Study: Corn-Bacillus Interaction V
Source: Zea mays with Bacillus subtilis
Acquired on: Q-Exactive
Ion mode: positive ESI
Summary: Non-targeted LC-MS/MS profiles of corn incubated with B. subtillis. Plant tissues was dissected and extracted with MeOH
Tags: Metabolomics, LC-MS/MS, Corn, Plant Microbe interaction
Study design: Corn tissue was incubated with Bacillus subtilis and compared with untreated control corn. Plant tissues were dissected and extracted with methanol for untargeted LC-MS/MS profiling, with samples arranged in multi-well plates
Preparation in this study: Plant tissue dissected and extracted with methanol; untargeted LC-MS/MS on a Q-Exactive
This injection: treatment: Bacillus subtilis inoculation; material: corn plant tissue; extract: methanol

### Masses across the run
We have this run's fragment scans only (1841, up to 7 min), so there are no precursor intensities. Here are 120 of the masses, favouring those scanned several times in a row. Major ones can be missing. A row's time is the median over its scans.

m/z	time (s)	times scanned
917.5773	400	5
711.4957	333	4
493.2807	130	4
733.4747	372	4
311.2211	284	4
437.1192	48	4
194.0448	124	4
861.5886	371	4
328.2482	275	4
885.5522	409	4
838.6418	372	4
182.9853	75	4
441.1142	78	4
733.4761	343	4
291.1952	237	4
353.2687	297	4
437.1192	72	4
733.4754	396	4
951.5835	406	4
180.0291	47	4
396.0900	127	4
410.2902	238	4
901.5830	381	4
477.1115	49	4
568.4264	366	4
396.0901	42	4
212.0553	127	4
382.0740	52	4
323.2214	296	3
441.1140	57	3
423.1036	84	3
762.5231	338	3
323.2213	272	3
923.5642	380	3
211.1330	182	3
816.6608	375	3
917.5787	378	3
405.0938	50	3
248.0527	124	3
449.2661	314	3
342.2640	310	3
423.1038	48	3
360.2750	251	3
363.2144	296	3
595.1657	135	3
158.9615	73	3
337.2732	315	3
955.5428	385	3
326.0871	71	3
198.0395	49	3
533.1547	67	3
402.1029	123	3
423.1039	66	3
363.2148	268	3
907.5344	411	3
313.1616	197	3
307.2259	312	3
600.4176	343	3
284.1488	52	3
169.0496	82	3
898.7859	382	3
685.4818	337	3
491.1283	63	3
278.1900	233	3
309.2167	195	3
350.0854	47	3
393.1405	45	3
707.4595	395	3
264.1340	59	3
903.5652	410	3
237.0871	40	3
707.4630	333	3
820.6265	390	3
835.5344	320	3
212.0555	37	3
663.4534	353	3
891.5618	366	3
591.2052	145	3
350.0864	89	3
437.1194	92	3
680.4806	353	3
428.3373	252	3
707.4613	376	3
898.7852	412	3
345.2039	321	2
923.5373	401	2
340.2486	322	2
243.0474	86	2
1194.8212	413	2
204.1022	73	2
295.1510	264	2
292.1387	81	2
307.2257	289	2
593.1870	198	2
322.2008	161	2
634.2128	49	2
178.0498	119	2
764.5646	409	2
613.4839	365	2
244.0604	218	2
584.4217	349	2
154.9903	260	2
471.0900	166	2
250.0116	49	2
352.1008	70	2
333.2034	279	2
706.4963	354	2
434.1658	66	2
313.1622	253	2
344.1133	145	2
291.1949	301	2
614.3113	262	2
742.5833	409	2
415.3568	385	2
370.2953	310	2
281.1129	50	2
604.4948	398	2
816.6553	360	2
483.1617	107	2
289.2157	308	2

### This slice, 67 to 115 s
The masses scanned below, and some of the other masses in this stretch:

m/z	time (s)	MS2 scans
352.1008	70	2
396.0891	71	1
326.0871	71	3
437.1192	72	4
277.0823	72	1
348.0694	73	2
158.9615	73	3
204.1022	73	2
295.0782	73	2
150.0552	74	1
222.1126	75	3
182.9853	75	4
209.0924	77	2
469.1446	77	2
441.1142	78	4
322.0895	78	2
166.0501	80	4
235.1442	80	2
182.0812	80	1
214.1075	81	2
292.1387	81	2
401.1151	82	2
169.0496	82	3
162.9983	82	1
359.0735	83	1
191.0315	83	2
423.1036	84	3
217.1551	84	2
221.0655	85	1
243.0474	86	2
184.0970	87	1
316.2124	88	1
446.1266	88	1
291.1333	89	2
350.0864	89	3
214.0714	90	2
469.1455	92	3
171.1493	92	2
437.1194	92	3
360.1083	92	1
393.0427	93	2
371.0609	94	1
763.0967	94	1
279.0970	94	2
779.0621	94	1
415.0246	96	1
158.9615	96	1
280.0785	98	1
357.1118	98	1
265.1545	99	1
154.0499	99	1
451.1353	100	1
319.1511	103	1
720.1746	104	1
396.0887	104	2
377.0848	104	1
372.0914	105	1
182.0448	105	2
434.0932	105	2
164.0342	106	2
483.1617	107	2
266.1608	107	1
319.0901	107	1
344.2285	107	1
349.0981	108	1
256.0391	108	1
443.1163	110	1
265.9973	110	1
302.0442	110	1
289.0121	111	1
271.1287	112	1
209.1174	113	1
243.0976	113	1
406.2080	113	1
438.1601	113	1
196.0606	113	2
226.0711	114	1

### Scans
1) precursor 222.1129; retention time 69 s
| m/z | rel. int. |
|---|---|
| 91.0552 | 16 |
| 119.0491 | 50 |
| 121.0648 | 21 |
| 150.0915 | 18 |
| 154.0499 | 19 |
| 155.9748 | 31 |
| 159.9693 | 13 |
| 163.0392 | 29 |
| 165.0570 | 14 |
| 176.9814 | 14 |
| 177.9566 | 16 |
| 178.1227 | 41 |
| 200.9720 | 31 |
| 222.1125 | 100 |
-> Losses from the precursor: CO2 to 178.1227, C3H9N to 163.0392, C5H8 to 154.0499. Assigned ions: 178.1227 C11H16NO+, 163.0392 C9H7O3+, 154.0499 C7H8NO3+, 150.0915 C9H12NO+, 121.0648 C8H9O+, 119.0491 C8H7O+. Ion formula C12H16NO3+; adduct and structure open.

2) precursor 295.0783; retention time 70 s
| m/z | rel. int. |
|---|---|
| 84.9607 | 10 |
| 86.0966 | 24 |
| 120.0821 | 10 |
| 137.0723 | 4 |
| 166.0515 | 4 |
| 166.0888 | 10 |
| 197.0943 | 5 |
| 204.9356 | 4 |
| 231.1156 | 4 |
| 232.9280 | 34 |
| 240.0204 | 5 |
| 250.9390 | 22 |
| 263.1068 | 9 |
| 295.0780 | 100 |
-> Reads as inorganic or metal-containing ion. This scan alone may not settle the call. Estimated probability 0.78.

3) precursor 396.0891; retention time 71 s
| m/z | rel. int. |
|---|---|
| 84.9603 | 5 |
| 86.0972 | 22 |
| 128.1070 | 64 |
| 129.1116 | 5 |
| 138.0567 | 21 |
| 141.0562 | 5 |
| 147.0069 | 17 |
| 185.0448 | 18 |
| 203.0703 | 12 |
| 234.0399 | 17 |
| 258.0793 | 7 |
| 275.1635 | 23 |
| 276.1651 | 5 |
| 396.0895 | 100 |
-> Likely formula C15H19NO10 ([M+Na]+, ion C15H19NNaO10+). This scan alone may not settle the call. Estimated probability 0.78.
Candidates for C15H19NO10 [M+Na]+, with the chance of each: 35% DIMBOA + O-Hex, COc1ccc2c(c1)OC(OC1OC(CO)C(O)C(O)C1O)C(=O)N2O | 5% COC(=O)CC(C=CC(=O)O)=C(C#N)OC1OC(CO)C(O)C(O)C1O | 60% something else

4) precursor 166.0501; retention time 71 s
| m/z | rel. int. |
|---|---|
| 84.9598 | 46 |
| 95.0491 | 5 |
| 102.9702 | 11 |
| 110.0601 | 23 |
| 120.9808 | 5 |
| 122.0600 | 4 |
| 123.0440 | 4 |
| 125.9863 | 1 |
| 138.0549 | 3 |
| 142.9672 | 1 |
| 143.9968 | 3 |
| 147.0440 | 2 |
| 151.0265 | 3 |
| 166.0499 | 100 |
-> Likely calcium adduct ion: CaC2H12N3O3+. Estimated probability 0.59.

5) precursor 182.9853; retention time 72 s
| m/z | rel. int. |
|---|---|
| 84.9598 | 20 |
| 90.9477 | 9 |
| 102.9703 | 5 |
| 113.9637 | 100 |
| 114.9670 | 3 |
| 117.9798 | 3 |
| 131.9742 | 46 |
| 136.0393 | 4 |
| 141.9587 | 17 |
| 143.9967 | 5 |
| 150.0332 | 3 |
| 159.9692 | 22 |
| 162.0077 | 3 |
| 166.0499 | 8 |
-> Reads as inorganic or metal-containing ion. Estimated probability 0.80.

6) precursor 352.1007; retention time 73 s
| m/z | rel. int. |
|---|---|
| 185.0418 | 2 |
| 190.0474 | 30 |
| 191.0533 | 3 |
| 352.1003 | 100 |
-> Losses from the precursor: C6H10O5 to 190.0474. Likely formula C14H19NO8 ([M+Na]+, ion C14H19NNaO8+). Estimated probability 0.71.
Candidates for C14H19NO8 [M+Na]+, with the chance of each: 10% Lithospermoside, N#CC=C1C=CC(O)C(O)C1OC1OC(CO)C(O)C(O)C1O | 90% something else

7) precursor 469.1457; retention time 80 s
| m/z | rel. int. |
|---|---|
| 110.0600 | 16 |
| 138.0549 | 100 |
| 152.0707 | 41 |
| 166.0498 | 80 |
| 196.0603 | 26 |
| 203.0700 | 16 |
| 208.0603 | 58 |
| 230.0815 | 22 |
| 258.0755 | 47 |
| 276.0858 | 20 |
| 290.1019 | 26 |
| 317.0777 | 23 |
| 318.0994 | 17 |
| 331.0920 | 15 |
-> Tentative formulas, best first: C20H25N2O11+ 0.65; C21H29N2O6S2+ 0.09. If right, neutral C20H24N2O11, [M+H]+. If C20H25N2O11+: assigned product ions: 166.0498 C8H8NO3+, 138.0549 C7H8NO2+.

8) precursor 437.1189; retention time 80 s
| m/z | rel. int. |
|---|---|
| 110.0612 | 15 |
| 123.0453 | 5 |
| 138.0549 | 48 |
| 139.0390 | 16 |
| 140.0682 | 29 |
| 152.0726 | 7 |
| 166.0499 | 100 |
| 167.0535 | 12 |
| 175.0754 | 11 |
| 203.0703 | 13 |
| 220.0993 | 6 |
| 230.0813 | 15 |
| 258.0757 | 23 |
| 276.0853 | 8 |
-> Small ions: 139.0390 C7H7O3+, 138.0549 C7H8NO2+.

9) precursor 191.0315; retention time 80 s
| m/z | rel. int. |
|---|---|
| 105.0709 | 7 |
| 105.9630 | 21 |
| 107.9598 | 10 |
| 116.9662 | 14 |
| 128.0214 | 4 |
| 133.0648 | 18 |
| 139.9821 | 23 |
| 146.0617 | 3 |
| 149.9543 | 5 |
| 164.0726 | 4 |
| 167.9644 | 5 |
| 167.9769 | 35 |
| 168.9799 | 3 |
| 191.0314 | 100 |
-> Ion formula C8H8NaO4+; adduct and structure open. This ion alone may not settle the call. Much of the strong signal is not assigned to this ion.

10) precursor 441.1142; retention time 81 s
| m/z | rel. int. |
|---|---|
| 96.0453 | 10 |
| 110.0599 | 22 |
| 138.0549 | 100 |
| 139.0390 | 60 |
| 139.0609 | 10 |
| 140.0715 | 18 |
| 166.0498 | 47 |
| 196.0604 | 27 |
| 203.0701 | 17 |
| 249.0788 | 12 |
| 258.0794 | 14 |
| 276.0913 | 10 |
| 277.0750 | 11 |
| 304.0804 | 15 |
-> Small ions: 139.0390 C7H7O3+, 138.0549 C7H8NO2+.

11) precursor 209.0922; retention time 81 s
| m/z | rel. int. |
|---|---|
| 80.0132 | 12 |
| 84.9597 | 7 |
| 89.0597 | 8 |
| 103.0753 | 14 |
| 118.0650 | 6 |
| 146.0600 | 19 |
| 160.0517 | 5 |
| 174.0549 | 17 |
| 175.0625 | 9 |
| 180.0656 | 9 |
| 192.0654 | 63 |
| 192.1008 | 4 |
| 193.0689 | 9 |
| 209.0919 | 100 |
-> Assigned product ions: 192.0654 C10H10NO3+, 174.0549 C10H8NO2+, 146.0600 C9H8NO+, 80.0132 C4H2NO+. Likely formula C10H12N2O3 ([M+H]+, ion C10H13N2O3+). Estimated probability 0.72.

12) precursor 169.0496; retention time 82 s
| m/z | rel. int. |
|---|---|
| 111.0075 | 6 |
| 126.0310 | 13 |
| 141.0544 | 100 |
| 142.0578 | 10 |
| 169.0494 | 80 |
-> Losses from the precursor: CO to 141.0544. Likely formula C8H8O4 ([M+H]+, ion C8H9O4+). Estimated probability 0.90.
Candidates for C8H8O4 [M+H]+, with the chance of each: 14% 3-methoxy-6-methylcyclohex-5-ene-1,2,4-trione, COC1C(=O)C=C(C)C(=O)C1=O | 6% 2,5-dihydroxy-3-methoxybenzaldehyde, COc1cc(O)cc(C=O)c1O | 6% 3-methoxy-5-methylcyclohex-5-ene-1,2,4-trione, COC1C(=O)C(=O)C=C(C)C1=O | 74% something else

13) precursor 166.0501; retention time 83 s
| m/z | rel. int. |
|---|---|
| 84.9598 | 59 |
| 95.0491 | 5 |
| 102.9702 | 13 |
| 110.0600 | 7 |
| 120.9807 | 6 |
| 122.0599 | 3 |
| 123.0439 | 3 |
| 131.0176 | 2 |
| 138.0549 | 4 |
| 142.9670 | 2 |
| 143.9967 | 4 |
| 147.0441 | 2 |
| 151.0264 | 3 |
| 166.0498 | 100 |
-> Likely calcium adduct ion: CaC2H12N3O3+. Estimated probability 0.59.

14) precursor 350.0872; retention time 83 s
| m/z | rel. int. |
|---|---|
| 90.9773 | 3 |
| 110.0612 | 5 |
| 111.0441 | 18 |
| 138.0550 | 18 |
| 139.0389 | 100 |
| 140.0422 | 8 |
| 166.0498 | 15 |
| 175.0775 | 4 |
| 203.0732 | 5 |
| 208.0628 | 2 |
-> Small ions: 139.0389 C7H7O3+, 138.0550 C7H8NO2+, 111.0441 C6H7O2+.

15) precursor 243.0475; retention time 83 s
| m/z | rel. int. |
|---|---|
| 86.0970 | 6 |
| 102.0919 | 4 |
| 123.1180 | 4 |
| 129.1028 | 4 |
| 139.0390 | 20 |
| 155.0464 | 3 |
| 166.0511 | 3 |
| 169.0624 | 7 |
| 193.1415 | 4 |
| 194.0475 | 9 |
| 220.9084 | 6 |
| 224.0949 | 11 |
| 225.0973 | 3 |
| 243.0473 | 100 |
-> No annotation.

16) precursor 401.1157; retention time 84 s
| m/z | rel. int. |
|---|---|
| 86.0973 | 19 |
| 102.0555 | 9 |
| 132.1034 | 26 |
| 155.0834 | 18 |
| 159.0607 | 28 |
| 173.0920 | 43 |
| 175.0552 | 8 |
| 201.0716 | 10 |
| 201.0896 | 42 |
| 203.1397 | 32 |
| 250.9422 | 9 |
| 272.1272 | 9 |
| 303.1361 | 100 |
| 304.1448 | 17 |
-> Likely formula C13H25N2O8PS ([M+H]+, ion C13H26N2O8PS+). This scan alone may not settle the call. Estimated probability 0.76.
Candidates for C13H25N2O8PS [M+H]+, with the chance of each: 45% S-acetylphosphopantotheine, CC(=O)SCCNC(=O)CCNC(=O)C(O)C(C)(C)COP(=O)(O)O | 55% something else

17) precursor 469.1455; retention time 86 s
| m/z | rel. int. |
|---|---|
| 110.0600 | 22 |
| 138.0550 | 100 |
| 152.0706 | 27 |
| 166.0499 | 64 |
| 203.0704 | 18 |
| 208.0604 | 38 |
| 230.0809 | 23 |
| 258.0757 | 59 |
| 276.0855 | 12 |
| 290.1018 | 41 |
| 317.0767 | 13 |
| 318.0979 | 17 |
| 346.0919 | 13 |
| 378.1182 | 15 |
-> Tentative formulas, best first: C20H25N2O11+ 0.81. If right, neutral C20H24N2O11, [M+H]+. If C20H25N2O11+: assigned product ions: 290.1018 C15H16NO5+, 258.0757 C14H12NO4+, 208.0604 C10H10NO4+, 166.0499 C8H8NO3+, 152.0706 C8H10NO2+, 138.0550 C7H8NO2+.

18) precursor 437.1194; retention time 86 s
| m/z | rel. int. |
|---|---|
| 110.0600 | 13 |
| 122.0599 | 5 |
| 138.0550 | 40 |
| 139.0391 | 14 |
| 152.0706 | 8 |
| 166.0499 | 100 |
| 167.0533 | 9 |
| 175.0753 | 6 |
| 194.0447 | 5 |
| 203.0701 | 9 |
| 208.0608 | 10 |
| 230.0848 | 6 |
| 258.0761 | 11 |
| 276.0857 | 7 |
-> Small ions: 152.0706 C8H10NO2+, 139.0391 C7H7O3+, 138.0550 C7H8NO2+, 122.0599 C7H8NO+, 110.0600 C6H8NO+.

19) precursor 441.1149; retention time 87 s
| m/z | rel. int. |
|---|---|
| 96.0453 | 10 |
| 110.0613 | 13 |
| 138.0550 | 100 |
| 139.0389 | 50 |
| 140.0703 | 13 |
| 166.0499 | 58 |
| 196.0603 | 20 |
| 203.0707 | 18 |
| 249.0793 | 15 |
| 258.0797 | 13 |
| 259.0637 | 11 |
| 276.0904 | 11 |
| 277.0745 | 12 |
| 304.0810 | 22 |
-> Small ions: 139.0389 C7H7O3+, 138.0550 C7H8NO2+.

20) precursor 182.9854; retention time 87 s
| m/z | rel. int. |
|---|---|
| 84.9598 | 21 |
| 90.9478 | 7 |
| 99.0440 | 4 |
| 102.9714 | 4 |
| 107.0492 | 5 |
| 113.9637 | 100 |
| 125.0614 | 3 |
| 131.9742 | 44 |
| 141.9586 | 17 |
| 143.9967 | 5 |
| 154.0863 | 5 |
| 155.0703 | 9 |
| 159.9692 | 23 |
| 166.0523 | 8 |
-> Reads as inorganic or metal-containing ion. Estimated probability 0.80.

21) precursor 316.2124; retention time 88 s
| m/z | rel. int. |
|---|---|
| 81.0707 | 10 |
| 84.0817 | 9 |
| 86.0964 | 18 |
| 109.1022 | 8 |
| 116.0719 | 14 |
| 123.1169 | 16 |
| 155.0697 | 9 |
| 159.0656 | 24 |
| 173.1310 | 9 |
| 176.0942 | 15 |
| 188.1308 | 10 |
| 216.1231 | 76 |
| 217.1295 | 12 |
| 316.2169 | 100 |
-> Small ions: 123.1169 C9H15+, 86.0964 C5H12N+. Commonly read as 86.0964 (leucine or isoleucine immonium), though other structures fit. Tentative formulas, best first: C16H30NO5+ 0.47.

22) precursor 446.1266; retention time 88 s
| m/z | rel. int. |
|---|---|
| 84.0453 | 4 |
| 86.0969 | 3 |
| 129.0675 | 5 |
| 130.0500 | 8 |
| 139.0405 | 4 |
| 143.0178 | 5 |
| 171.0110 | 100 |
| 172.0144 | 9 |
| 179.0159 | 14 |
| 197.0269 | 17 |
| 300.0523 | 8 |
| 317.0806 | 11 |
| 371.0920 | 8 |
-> Ion formula probably C16H25NNaO12+. This ion alone may not settle the call.

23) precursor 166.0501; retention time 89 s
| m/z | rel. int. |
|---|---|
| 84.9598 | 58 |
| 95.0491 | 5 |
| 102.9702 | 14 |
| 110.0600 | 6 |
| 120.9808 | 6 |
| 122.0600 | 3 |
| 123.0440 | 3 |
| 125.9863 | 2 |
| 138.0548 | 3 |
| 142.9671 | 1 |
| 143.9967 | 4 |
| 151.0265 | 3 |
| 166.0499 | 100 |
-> Likely calcium adduct ion: CaC2H12N3O3+. Estimated probability 0.59.

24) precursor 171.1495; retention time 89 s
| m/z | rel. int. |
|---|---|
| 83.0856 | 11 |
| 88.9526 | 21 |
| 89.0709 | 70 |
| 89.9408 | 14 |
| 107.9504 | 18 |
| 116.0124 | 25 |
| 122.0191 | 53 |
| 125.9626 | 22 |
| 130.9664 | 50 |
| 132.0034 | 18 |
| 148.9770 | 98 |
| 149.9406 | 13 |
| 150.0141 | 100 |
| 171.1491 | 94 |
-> Ion formula C9H19N2O+; adduct and structure open. Possibly formed in the source. Much of the strong signal is not assigned to this ion.

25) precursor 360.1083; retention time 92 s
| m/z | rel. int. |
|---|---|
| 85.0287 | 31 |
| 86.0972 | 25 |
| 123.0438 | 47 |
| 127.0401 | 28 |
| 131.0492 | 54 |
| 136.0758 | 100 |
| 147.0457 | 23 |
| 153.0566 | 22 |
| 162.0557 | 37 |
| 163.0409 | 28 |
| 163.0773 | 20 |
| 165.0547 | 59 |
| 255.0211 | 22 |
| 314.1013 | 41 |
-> Small ions: 136.0758 C8H10NO+, 85.0287 C4H5O2+. Commonly read as 136.0758 (tyrosine immonium), though other structures fit.

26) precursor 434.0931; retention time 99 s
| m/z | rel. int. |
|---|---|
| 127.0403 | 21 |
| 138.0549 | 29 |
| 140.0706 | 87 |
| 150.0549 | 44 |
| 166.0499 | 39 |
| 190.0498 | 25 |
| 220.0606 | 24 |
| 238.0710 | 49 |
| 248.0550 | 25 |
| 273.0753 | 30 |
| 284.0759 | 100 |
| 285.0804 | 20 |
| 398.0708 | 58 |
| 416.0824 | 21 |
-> Peaks explained: 398.0708 C16H16NO11+, 284.0759 C12H14NO7+, 238.0710 C11H12NO5+, 140.0706 C7H10NO2+. The ion is best explained as C16H20NO13+.

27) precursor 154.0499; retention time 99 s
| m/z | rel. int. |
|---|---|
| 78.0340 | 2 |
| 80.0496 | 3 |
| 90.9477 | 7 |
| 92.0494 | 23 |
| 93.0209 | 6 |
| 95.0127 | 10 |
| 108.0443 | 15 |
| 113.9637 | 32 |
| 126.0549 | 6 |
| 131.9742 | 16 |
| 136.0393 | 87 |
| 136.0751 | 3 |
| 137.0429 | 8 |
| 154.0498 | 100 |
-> Assigned ions: 136.0393 C7H6NO2+, 126.0549 C6H8NO2+, 108.0443 C6H6NO+, 95.0127 C5H3O2+, 92.0494 C6H6N+. Likely formula C7H7NO3 ([M+H]+, ion C7H8NO3+). Estimated probability 0.97.

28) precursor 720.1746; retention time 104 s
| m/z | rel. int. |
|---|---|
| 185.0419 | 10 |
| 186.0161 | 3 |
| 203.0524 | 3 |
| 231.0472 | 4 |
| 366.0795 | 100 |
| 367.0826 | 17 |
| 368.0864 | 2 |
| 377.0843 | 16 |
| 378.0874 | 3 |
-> Best formula C24H37N3O20S as [M+H]+; not identified further.

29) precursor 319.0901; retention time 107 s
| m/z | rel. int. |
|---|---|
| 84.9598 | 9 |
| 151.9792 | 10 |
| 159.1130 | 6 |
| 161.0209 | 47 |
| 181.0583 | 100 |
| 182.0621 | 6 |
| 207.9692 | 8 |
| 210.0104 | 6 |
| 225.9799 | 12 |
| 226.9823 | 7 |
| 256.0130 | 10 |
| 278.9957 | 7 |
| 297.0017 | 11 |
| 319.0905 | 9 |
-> Assigned product ions: 181.0583 C6H10N2NaO3+, 161.0209 C7H6NaO3+. Likely formula C13H16N2O6 ([M+Na]+, ion C13H16N2NaO6+). Estimated probability 0.90.

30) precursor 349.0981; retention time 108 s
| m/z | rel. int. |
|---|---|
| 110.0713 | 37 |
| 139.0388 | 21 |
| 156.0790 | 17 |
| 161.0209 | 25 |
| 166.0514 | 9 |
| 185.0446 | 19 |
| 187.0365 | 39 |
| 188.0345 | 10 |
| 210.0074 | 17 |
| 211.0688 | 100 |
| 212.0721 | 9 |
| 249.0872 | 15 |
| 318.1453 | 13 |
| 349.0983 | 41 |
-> Small ions: 139.0388 C7H7O3+, 110.0713 C5H8N3+. Commonly read as 110.0713 (histidine immonium), though other structures fit.

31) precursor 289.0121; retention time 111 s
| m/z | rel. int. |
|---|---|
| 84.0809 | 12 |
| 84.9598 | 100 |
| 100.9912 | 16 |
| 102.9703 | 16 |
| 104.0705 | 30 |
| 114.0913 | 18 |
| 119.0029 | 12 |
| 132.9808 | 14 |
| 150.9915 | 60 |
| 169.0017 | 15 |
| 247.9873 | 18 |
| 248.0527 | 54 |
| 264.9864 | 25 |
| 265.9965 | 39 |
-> Small ions: 84.0809 C5H10N+.

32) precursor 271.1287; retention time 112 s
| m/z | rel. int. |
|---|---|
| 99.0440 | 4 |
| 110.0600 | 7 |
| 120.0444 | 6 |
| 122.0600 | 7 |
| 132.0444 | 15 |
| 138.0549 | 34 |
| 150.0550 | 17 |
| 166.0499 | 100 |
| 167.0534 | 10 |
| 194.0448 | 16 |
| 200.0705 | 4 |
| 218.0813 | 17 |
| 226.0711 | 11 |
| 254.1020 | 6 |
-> Fragment formulas: 218.0813 C12H12NO3+, 194.0448 C9H8NO4+, 166.0499 C8H8NO3+, 150.0550 C8H8NO2+, 138.0549 C7H8NO2+, 132.0444 C8H6NO+. Ion formula probably C12H19N2O5+. Estimated probability 0.52.
Candidates for C12H15NO5 [M+NH4]+, with the chance of each: 11% CCOC1Oc2cc(OC)ccc2N(OC)C1=O (in silico) | 89% something else

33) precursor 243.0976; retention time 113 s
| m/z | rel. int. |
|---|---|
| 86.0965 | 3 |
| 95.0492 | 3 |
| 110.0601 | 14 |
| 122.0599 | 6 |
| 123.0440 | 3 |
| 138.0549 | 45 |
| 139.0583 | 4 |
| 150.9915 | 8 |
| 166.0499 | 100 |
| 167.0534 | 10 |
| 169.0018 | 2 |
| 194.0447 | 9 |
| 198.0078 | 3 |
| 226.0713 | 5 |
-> Fragments: 166.0499 C8H8NO3+, 138.0549 C7H8NO2+, 110.0601 C6H8NO+. Likely formula C10H11NO5 ([M+NH4]+, ion C10H15N2O5+). Estimated probability 0.98.
Candidates for C10H11NO5 [M+NH4]+, with the chance of each: 19% HDMBOA, COc1ccc2c(c1)OC(O)C(=O)N2OC | 3% COC(=O)C(=O)Nc1cc(OC)ccc1O (in silico) | 78% something else

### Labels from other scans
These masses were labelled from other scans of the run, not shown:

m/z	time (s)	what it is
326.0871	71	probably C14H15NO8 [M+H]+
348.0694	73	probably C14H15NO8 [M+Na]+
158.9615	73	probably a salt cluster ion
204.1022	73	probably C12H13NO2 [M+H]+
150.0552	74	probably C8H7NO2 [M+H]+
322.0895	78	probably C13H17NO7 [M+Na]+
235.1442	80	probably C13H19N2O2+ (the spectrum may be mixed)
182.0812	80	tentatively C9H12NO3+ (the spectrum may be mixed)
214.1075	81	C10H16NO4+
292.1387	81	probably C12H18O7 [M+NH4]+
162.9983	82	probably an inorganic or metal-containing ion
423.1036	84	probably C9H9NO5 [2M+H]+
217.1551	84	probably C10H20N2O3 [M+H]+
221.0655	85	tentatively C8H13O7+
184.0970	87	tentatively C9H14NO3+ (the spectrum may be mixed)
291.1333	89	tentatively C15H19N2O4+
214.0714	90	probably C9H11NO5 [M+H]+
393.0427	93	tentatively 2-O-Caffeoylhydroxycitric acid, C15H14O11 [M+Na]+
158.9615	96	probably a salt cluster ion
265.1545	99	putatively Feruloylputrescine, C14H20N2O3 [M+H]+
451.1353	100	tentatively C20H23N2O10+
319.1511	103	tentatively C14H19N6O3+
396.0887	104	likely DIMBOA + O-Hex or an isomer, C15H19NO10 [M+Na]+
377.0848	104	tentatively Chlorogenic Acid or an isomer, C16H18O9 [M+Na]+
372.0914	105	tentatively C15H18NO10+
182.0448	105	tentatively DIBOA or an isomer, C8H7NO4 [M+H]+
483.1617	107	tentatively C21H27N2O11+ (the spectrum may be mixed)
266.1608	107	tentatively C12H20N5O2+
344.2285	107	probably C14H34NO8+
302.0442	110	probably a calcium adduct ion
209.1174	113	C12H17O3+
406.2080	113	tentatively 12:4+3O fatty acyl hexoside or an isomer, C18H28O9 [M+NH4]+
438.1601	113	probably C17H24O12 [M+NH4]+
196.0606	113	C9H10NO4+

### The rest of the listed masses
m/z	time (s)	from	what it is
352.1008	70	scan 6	probably C14H19NO8 [M+Na]+
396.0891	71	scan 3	probably C15H19NO10 [M+Na]+
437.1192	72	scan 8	unknown
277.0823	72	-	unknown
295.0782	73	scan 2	probably an inorganic or metal-containing ion
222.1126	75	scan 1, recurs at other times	probably C12H16NO3+ (perhaps background, or a peak's tail)
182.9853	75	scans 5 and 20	probably an inorganic or metal-containing ion
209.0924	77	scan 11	probably C10H12N2O3 [M+H]+
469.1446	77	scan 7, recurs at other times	unknown (perhaps background, or a peak's tail)
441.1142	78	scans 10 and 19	unknown
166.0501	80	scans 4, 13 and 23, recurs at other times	probably a calcium adduct ion (perhaps background, or a peak's tail)
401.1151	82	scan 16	probably C13H25N2O8PS [M+H]+
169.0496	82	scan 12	probably C8H8O4 [M+H]+
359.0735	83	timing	probably [2M+Na]+ of the molecule that gives 169.0496 (C8H8O4)
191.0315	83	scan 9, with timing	probably [M+Na]+ of the molecule that gives 169.0496 (C8H8O4)
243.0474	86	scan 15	unknown
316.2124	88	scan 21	unknown
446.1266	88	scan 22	tentatively C16H25NNaO12+
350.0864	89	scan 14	unknown
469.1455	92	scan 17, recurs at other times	unknown (perhaps background, or a peak's tail)
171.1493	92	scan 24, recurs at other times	probably C9H19N2O+ (the spectrum may be mixed) (perhaps background, or a peak's tail)
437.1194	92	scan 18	unknown
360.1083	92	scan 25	unknown
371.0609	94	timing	probably [M+H]+ of the molecule that gives 393.0427 (tentatively 2-O-Caffeoylhydroxycitric acid)
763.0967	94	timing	probably [2M+Na]+ of the molecule that gives 393.0427 (tentatively 2-O-Caffeoylhydroxycitric acid)
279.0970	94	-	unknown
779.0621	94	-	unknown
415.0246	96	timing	probably [M+2Na-H]+ of the molecule that gives 393.0427 (tentatively 2-O-Caffeoylhydroxycitric acid)
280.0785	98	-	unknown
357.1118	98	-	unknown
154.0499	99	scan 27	probably C7H7NO3 [M+H]+
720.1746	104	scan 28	probably C24H37N3O20S [M+H]+
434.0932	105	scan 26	C16H20NO13+
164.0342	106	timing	probably [M+H-H2O]+ of the molecule that gives 182.0448 (tentatively DIBOA or an isomer)
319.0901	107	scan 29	probably C13H16N2O6 [M+Na]+
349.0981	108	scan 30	unknown
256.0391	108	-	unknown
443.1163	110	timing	probably [M+Na]+ of the molecule that gives 438.1601 (C17H24O12)
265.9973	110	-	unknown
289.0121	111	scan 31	unknown
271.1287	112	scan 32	tentatively C12H19N2O5+
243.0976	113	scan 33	probably C10H11NO5 [M+NH4]+
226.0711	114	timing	probably [M+H]+ of the molecule that gives 243.0976 (C10H11NO5)

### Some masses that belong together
- At 82 s, 3 masses probably come from one molecule, C8H8O4: 169.0496 [M+H]+, 191.0315 [M+Na]+ and 359.0735 [2M+Na]+.
- At 93 s, 4 masses probably come from one molecule, tentatively 2-O-Caffeoylhydroxycitric acid (C15H14O11): 393.0427 [M+Na]+, 371.0609 [M+H]+, 415.0246 [M+2Na-H]+ and 763.0967 [2M+Na]+.
- At 105 s, 2 masses probably come from one molecule, tentatively DIBOA or an isomer (C8H7NO4): 182.0448 [M+H]+ and 164.0342 [M+H-H2O]+.
- At 113 s, 2 masses probably come from one molecule, C10H11NO5: 243.0976 [M+NH4]+ and 226.0711 [M+H]+.
- At 113 s, 2 masses probably come from one molecule, C17H24O12: 438.1601 [M+NH4]+ and 443.1163 [M+Na]+.